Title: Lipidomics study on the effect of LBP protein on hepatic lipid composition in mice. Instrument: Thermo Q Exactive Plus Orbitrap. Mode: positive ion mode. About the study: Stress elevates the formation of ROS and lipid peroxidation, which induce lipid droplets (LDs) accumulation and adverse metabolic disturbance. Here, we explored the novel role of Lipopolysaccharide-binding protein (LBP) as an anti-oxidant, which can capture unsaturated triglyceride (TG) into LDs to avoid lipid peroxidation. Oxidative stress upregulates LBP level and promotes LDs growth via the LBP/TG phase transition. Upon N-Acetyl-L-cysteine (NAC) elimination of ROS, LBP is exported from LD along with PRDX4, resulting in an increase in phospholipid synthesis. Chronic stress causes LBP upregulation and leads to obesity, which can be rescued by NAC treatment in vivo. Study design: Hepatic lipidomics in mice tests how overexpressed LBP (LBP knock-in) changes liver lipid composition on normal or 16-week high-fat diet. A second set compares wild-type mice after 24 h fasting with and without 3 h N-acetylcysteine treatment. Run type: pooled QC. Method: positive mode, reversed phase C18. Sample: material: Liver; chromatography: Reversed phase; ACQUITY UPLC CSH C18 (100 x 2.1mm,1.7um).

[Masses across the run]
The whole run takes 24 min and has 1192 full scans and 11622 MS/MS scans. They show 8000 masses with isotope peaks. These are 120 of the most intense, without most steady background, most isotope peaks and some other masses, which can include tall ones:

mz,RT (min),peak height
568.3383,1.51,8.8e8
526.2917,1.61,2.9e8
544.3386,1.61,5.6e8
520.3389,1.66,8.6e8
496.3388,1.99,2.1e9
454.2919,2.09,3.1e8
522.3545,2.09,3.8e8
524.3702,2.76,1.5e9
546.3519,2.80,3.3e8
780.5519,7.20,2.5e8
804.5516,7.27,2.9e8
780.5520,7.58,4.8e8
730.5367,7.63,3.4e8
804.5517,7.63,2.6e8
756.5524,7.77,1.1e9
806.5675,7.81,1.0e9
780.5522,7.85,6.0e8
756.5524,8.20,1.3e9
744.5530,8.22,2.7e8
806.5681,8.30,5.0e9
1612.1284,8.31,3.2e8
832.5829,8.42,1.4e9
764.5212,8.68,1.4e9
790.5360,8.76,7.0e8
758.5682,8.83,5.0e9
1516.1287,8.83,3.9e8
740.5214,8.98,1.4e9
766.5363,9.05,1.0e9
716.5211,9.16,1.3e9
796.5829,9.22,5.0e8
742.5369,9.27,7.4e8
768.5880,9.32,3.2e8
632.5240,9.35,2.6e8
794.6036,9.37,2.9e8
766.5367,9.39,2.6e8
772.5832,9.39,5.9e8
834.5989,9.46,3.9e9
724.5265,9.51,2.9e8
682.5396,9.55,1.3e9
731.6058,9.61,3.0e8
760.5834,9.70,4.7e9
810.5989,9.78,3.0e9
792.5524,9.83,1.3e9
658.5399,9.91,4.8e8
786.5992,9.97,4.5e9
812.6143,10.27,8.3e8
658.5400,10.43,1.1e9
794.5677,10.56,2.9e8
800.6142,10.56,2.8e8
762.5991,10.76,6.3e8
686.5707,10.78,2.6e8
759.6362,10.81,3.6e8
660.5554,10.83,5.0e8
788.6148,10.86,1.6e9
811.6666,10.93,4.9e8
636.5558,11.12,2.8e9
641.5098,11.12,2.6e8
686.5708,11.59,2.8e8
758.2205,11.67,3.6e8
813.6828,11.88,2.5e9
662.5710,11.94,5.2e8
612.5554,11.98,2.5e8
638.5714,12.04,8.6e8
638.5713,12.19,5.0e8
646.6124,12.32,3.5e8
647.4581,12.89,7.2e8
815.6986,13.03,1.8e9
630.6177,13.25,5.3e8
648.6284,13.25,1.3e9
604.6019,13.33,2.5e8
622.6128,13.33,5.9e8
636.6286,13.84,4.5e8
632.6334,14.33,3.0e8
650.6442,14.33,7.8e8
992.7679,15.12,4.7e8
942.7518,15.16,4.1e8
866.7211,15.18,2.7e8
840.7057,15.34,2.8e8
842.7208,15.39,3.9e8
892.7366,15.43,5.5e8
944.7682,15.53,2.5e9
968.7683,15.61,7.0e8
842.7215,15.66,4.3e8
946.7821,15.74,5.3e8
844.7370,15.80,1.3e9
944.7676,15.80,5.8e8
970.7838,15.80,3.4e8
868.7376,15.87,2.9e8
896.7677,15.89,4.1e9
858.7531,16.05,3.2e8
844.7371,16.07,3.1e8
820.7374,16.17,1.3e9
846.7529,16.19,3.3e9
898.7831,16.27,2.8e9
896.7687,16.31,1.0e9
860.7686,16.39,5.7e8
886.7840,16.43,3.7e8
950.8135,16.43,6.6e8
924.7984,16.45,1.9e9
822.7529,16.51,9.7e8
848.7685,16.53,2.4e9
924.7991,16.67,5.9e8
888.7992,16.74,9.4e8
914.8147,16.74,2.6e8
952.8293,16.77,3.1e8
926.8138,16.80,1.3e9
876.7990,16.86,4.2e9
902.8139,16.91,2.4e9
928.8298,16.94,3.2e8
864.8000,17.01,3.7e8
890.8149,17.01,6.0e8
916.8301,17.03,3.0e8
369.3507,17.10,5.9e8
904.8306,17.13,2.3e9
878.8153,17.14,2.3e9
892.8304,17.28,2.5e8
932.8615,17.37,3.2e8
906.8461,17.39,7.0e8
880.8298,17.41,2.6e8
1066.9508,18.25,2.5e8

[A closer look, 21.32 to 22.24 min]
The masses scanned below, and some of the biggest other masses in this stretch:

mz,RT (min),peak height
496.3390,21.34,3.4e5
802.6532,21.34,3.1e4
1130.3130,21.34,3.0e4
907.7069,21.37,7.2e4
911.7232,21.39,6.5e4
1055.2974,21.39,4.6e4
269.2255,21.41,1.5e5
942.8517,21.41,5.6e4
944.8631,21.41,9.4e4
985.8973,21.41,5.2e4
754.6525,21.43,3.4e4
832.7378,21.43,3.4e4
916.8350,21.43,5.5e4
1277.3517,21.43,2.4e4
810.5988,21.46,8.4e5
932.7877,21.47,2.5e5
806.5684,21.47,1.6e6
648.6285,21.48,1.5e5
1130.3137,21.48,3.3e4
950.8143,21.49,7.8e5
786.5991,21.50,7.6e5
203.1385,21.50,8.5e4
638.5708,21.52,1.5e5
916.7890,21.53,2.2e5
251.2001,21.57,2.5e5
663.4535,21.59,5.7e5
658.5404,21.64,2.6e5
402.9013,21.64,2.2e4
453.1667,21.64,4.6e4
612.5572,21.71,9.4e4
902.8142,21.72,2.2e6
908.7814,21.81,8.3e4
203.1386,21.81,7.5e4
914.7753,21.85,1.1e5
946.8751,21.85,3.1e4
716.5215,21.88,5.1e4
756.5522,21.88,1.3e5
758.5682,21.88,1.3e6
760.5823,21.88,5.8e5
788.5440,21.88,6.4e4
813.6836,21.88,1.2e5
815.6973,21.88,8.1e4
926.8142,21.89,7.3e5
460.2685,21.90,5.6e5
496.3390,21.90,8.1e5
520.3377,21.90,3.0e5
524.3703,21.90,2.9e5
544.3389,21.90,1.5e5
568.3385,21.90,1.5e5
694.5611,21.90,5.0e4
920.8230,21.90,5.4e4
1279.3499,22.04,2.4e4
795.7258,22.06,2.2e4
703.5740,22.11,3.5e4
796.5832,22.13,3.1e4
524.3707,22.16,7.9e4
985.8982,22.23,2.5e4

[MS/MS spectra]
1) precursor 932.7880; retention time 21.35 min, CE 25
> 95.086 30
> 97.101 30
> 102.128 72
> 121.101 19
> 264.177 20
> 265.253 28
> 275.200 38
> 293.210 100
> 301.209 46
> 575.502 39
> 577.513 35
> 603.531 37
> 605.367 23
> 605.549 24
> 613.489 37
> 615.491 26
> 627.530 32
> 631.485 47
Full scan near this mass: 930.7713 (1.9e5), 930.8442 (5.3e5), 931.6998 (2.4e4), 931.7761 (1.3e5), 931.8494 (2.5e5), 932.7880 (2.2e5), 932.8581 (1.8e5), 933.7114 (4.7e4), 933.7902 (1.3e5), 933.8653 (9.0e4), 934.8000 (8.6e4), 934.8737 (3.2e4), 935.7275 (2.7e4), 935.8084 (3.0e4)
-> Tentative composition C57H106NO8+. This spectrum alone may not be enough to confirm it.

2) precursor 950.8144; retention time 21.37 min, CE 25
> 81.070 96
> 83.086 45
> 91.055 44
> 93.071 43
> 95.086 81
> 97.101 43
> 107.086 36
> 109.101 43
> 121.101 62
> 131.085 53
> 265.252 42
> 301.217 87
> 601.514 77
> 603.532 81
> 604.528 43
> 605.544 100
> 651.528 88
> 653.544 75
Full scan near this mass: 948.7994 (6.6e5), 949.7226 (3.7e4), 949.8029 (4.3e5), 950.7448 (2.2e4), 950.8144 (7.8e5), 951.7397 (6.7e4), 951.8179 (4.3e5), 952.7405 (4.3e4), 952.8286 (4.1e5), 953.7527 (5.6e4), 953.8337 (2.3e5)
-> Ion formula C61H108NO6+; adduct and structure open. Estimated probability 0.92. Likely class: Glycerolipids.
Annotated peaks:
  301.217 = C20H29O2+
  131.085 = C10H11+
  121.101 = C9H13+
  109.101 = C8H13+
  107.086 = C8H11+
  97.101 = C7H13+
  95.086 = C7H11+
  93.071 = C7H9+
  91.055 = C7H7+
  83.086 = C6H11+
  81.070 = C6H9+

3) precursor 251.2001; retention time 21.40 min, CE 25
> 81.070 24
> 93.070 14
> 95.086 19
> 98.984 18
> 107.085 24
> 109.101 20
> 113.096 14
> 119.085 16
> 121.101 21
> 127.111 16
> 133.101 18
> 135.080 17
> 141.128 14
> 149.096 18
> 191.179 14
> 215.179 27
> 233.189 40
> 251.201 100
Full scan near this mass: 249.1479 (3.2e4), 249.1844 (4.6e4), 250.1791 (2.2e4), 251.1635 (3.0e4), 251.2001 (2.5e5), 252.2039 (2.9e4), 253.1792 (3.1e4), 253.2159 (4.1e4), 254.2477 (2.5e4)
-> Ion formula C16H27O2+; adduct and structure open. Estimated probability 1.00.
Annotated peaks:
  251.201 = C16H27O2+ (precursor)
  191.179 = C14H23+ (C2H4O2 lost)
  149.096 = C10H13O+
  141.128 = C9H17O+
  135.080 = C9H11O+
  133.101 = C10H13+
  127.111 = C8H15O+
  121.101 = C9H13+
  119.085 = C9H11+
  113.096 = C7H13O+
  109.101 = C8H13+
  107.085 = C8H11+
  95.086 = C7H11+
  93.070 = C7H9+
  81.070 = C6H9+

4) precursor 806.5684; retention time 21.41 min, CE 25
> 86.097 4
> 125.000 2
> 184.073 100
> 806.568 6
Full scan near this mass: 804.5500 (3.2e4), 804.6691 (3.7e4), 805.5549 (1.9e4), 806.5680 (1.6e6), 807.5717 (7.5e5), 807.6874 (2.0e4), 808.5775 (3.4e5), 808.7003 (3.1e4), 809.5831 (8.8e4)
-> [M+H]+ of PC 38:6, C46H80NO8P. Estimated probability 0.96.
Annotated peaks:
  806.568 = C46H81NO8P+ (precursor)
  184.073 = C5H15NO4P+

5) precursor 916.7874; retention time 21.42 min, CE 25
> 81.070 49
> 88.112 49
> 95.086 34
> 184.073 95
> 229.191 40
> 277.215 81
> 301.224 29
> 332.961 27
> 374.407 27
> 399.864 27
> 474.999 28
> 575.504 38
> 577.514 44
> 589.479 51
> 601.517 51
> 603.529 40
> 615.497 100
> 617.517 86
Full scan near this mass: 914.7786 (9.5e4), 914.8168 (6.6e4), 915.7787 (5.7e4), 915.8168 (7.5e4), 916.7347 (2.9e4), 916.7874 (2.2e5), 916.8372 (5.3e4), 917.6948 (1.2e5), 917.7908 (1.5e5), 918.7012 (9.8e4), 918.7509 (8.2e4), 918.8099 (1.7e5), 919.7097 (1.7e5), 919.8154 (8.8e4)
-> Low-mass fragments fit 95.086 C7H11+, 88.112 C5H14N+, 81.070 C6H9+.

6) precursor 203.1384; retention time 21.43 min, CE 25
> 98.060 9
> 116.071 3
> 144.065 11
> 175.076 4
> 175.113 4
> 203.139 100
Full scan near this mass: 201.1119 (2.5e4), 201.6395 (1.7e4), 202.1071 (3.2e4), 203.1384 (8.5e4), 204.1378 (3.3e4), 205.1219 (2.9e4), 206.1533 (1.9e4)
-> Ion formula C9H19N2O3+; adduct and structure open. Estimated probability 0.91.
Annotated peaks:
  203.139 = C9H19N2O3+ (precursor)
  144.065 = C6H10NO3+ (C3H9N lost)
  116.071 = C5H10NO2+ (C4H9NO lost)
  98.060 = C5H8NO+

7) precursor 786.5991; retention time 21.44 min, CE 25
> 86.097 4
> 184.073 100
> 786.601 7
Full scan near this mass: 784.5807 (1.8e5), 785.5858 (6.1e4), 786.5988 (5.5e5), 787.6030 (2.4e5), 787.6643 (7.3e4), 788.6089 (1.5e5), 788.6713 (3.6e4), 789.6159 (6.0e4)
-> Ion formula C44H85NO8P+; adduct and structure open. Estimated probability 1.00. Likely class: Glycerophospholipids.
Annotated peaks:
  786.601 = C44H85NO8P+ (precursor)
  184.073 = C5H15NO4P+

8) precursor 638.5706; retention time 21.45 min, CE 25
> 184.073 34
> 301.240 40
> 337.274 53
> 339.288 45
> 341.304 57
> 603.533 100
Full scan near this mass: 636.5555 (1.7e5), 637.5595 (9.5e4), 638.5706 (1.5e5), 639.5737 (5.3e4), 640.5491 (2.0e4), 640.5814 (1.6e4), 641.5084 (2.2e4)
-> Level 4: C39H76NO5+.
Annotated peaks:
  337.274 = C21H37O3+
  301.240 = C20H31NO+•

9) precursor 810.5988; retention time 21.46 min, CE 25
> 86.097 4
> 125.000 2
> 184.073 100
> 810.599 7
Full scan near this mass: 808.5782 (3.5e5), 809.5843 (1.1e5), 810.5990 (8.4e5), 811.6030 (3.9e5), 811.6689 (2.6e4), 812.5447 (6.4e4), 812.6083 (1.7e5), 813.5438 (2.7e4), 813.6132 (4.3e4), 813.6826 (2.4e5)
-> Likely formula C46H84NO8P ([M+H]+, ion C46H85NO8P+). Estimated probability 1.00. Likely class: Glycerophospholipids.
Annotated peaks:
  810.599 = C46H85NO8P+ (precursor)
  184.073 = C5H15NO4P+

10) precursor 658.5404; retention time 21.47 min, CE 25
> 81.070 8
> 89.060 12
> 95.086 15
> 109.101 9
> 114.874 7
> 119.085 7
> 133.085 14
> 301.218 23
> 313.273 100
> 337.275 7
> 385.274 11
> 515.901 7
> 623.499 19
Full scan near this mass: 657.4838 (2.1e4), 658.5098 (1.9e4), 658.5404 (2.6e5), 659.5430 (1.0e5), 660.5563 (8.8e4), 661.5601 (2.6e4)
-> Likely formula C41H68O5 ([M+NH4]+, ion C41H72NO5+). Estimated probability 0.96. Likely class: Glycerolipids.
Annotated peaks:
  385.274 = C25H37O3+
  337.275 = C21H37O3+
  313.273 = C19H37O3+
  301.218 = C20H29O2+
  119.085 = C9H11+
  109.101 = C8H13+
  95.086 = C7H11+
  81.070 = C6H9+

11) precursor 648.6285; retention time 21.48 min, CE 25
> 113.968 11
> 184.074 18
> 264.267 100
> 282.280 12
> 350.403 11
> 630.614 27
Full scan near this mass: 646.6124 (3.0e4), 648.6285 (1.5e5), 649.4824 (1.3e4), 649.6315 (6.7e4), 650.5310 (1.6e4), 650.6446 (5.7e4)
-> Cer 18:1;O2/24:1, C42H81NO3, [M+H]+; ceramide by its class-specific fragments.
Annotated peaks:
  282.280 = C18H36NO+

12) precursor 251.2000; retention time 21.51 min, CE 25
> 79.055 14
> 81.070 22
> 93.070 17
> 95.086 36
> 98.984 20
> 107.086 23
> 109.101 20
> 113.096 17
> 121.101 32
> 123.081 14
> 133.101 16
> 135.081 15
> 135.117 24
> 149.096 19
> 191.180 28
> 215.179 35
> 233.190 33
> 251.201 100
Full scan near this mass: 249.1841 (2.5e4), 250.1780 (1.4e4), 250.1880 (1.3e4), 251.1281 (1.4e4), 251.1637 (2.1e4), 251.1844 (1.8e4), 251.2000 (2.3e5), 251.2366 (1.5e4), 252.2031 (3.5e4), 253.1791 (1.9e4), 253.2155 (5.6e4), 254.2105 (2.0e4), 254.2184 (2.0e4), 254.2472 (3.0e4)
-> Ion formula C16H27O2+; adduct and structure open. Estimated probability 1.00.
Annotated peaks:
  251.201 = C16H27O2+ (precursor)
  233.190 = C16H25O+ (H2O lost)
  215.179 = C16H23+ (2 H2O lost)
  191.180 = C14H23+ (C2H4O2 lost)
  149.096 = C10H13O+
  135.117 = C10H15+
  135.081 = C9H11O+
  133.101 = C10H13+
  123.081 = C8H11O+
  121.101 = C9H13+
  113.096 = C7H13O+
  109.101 = C8H13+
  107.086 = C8H11+
  95.086 = C7H11+
  93.070 = C7H9+
  81.070 = C6H9+
  79.055 = C6H7+

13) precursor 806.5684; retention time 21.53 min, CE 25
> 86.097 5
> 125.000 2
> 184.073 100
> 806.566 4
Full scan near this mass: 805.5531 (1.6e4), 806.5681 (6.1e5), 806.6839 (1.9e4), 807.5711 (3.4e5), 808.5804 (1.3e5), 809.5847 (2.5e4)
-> [M+H]+ of PC 38:6, C46H80NO8P. Estimated probability 0.97.
Annotated peaks:
  806.566 = C46H81NO8P+ (precursor)
  184.073 = C5H15NO4P+
  86.097 = C5H12N+

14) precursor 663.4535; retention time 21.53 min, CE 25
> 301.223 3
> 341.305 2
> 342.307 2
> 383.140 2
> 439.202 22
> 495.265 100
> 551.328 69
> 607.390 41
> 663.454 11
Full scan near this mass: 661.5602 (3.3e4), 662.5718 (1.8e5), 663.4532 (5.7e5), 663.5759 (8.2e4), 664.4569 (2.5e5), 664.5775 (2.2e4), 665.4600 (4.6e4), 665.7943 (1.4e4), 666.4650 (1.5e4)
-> [M+H]+, C42H63O4P, CC(C)(C)c1ccc(OP(=O)(Oc2ccc(C(C)(C)C)cc2C(C)(C)C)Oc2ccc(C(C)(C)C)cc2C(C)(C)C)c(C(C)(C)C)c1, Tris(2,4-di-tert-butylphenyl)phosphate [level 2]. Compound class: Organic acids and derivatives > Organic phosphoric acids and derivatives.
Annotated peaks:
  663.454 = C42H64O4P+ (precursor)
  607.390 = C38H56O4P+ (C4H8 lost)
  551.328 = C34H48O4P+
  495.265 = C30H40O4P+
  439.202 = C26H32O4P+
  383.140 = C22H24O4P+

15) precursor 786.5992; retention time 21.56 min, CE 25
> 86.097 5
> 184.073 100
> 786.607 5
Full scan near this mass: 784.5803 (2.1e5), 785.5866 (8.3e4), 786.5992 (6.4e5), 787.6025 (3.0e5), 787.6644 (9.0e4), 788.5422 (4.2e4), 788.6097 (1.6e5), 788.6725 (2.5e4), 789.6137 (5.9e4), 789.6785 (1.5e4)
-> Ion formula C44H85NO8P+; adduct and structure open. Estimated probability 1.00. Likely class: Glycerophospholipids.
Annotated peaks:
  786.607 = C44H85NO8P+ (precursor)
  184.073 = C5H15NO4P+
  86.097 = C5H12N+

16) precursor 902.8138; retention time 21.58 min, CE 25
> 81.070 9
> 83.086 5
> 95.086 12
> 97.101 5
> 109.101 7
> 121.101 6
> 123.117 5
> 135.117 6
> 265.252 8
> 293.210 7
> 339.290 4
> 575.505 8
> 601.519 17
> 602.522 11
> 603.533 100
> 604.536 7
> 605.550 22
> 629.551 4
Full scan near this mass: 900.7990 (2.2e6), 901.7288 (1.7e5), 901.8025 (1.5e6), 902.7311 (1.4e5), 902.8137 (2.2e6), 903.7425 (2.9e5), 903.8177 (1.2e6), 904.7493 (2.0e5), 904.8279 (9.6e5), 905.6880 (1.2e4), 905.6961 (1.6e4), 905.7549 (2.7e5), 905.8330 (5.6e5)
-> Level 3: TG 54:3 | C57H104O6 | [M+NH4]+.
Annotated peaks:
  605.550 = C39H73O4+
  601.519 = C39H69O4+
  575.505 = C37H67O4+
  339.290 = C21H39O3+
  293.210 = C18H29O3+
  135.117 = C10H15+
  123.117 = C9H15+
  121.101 = C9H13+
  109.101 = C8H13+
  97.101 = C7H13+
  95.086 = C7H11+
  83.086 = C6H11+
  81.070 = C6H9+

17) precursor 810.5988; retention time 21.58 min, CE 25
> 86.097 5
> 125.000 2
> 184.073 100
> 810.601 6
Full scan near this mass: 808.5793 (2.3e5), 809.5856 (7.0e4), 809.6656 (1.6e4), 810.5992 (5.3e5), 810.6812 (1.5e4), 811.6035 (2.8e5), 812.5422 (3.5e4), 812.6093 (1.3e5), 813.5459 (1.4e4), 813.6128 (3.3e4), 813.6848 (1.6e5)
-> Likely formula C46H84NO8P ([M+H]+, ion C46H85NO8P+). Estimated probability 1.00. Likely class: Glycerophospholipids.
Annotated peaks:
  810.601 = C46H85NO8P+ (precursor)
  184.073 = C5H15NO4P+
  86.097 = C5H12N+

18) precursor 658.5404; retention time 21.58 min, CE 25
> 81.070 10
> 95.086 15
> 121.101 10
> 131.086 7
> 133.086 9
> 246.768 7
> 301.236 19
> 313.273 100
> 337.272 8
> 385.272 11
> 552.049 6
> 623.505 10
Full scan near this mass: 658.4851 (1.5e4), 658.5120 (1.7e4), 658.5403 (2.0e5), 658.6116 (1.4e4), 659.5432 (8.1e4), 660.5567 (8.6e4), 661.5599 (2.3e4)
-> Likely formula C41H68O5 ([M+NH4]+, ion C41H72NO5+). Estimated probability 0.93. Likely class: Glycerolipids.
Annotated peaks:
  623.505 = C41H67O4+ (H2O + NH3 lost)
  313.273 = C19H37O3+
  131.086 = C10H11+
  121.101 = C9H13+
  95.086 = C7H11+
  81.070 = C6H9+

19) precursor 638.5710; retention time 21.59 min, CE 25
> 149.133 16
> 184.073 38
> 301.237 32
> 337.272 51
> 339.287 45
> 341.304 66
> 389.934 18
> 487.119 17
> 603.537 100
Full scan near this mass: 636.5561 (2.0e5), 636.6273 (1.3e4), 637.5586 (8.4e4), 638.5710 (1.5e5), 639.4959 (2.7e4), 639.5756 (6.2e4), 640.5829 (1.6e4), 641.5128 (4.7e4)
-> DG 18:0_18:2, C39H72O5, [M+NH4]+; diacylglycerol by its class-specific fragments.
Annotated peaks:
  603.537 = C39H71O4+ (H2O + NH3 lost)
  341.304 = C21H41O3+
  301.237 = C17H33O4+
  149.133 = C11H17+

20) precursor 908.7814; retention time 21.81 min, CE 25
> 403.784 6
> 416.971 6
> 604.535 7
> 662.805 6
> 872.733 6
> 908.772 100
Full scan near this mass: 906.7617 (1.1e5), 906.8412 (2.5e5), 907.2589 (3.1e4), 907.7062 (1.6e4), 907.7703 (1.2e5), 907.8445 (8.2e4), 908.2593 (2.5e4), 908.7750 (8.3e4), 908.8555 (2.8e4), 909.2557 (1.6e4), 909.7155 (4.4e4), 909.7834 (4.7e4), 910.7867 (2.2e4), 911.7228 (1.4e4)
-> Tentative composition C59H103O6+. What was isolated is the M+1 isotope of that ion.

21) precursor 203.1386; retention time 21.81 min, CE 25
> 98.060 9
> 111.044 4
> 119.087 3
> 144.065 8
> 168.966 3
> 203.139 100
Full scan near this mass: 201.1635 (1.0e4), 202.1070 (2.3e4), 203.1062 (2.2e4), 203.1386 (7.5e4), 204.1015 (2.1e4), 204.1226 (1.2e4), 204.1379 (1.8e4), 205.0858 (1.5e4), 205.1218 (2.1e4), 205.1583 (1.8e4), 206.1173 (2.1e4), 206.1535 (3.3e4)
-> Ion formula C9H19N2O3+; adduct and structure open. Estimated probability 0.90.
Annotated peaks:
  203.139 = C9H19N2O3+ (precursor)
  144.065 = C6H10NO3+ (C3H9N lost)
  111.044 = C6H7O2+
  98.060 = C5H8NO+

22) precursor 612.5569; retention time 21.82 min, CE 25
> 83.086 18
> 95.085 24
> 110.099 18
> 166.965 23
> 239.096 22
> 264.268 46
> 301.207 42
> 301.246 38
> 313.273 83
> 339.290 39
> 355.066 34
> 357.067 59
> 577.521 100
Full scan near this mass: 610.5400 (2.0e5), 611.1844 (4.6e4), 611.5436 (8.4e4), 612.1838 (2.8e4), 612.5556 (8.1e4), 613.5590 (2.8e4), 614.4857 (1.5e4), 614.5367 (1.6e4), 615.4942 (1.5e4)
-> Ion formula C37H74NO5+; adduct and structure open. Estimated probability 1.00. Likely class: Glycerolipids.
Annotated peaks:
  577.521 = C37H69O4+ (H2O + NH3 lost)
  339.290 = C21H39O3+
  313.273 = C19H37O3+
  264.268 = C18H34N+
  95.085 = C7H11+
  83.086 = C6H11+

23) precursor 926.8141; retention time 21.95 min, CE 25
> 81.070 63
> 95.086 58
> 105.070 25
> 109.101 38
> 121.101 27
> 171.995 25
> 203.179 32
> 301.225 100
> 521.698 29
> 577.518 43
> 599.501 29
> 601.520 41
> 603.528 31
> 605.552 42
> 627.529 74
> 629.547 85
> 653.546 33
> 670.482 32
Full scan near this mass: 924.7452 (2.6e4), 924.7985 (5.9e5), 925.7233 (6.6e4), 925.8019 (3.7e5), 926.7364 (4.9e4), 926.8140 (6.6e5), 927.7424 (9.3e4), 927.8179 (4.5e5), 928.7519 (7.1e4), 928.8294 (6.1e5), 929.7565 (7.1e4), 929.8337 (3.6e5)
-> Ion formula C59H108NO6+; adduct and structure open. Estimated probability 0.98. Likely class: Glycerolipids.
Annotated peaks:
  605.552 = C39H73O4+
  601.520 = C39H69O4+
  577.518 = C37H69O4+
  203.179 = C15H23+
  121.101 = C9H13+
  109.101 = C8H13+
  105.070 = C8H9+
  95.086 = C7H11+
  81.070 = C6H9+

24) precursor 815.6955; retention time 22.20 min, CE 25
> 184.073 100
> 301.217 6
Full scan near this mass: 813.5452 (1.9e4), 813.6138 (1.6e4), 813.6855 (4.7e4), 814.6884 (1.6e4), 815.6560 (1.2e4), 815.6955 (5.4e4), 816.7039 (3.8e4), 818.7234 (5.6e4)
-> Likely formula C47H95N2O6P ([M+H]+, ion C47H96N2O6P+). Estimated probability 0.83. Likely class: Sphingolipids. This scan alone may not settle the call.
Annotated peaks:
  301.217 = C20H29O2+
  184.073 = C5H15NO4P+

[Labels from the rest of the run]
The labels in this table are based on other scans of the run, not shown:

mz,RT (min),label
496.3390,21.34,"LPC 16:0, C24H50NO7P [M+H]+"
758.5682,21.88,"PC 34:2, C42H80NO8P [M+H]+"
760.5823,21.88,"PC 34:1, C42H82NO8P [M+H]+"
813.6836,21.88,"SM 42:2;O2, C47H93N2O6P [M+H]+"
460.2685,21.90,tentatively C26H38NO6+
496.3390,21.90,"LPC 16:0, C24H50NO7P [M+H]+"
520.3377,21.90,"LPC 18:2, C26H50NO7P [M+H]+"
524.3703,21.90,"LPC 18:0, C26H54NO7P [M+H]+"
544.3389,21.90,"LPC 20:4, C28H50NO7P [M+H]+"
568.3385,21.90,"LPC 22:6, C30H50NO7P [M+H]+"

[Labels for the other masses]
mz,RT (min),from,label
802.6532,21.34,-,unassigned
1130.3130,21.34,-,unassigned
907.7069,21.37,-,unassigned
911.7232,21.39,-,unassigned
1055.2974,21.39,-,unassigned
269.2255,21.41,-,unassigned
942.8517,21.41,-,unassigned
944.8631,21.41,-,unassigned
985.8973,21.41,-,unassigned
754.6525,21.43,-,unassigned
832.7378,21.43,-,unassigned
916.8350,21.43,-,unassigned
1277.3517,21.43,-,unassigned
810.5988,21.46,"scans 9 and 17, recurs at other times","probably C46H84NO8P [M+H]+ (perhaps background, or a peak's tail)"
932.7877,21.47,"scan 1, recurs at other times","tentatively C57H106NO8+ (perhaps background, or a peak's tail)"
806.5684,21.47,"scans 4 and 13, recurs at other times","PC 38:6, C46H80NO8P [M+H]+ (perhaps background, or a peak's tail)"
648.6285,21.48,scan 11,"Cer 18:1;O2/24:1, C42H81NO3 [M+H]+"
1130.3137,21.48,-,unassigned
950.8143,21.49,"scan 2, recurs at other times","C61H108NO6+ (perhaps background, or a peak's tail)"
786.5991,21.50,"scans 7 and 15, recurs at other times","C44H85NO8P+ (perhaps background, or a peak's tail)"
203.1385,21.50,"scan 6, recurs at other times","C9H19N2O3+ (perhaps background, or a peak's tail)"
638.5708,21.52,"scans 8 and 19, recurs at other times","DG 18:0_18:2, C39H72O5 [M+NH4]+ (perhaps background, or a peak's tail)"
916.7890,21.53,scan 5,unassigned
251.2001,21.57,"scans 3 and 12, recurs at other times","C16H27O2+ (perhaps background, or a peak's tail)"
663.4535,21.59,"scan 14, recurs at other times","putatively Tris(2,4-di-tert-butylphenyl)phosphate, C42H63O4P [M+H]+, usually a lab contaminant (perhaps background, or a peak's tail)"
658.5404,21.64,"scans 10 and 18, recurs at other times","probably C41H68O5 [M+NH4]+ (perhaps background, or a peak's tail)"
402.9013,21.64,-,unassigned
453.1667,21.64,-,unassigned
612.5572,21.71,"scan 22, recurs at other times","C37H74NO5+ (perhaps background, or a peak's tail)"
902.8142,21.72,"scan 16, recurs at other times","TG 54:3, C57H104O6 [M+NH4]+ (perhaps background, or a peak's tail)"
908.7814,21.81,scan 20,perhaps an isotope peak of C59H103O6+
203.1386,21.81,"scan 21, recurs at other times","C9H19N2O3+ (perhaps background, or a peak's tail)"
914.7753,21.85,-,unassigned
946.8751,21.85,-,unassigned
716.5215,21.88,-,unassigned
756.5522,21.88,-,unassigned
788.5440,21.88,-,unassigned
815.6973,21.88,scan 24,probably C47H95N2O6P [M+H]+
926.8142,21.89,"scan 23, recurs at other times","C59H108NO6+ (perhaps background, or a peak's tail)"
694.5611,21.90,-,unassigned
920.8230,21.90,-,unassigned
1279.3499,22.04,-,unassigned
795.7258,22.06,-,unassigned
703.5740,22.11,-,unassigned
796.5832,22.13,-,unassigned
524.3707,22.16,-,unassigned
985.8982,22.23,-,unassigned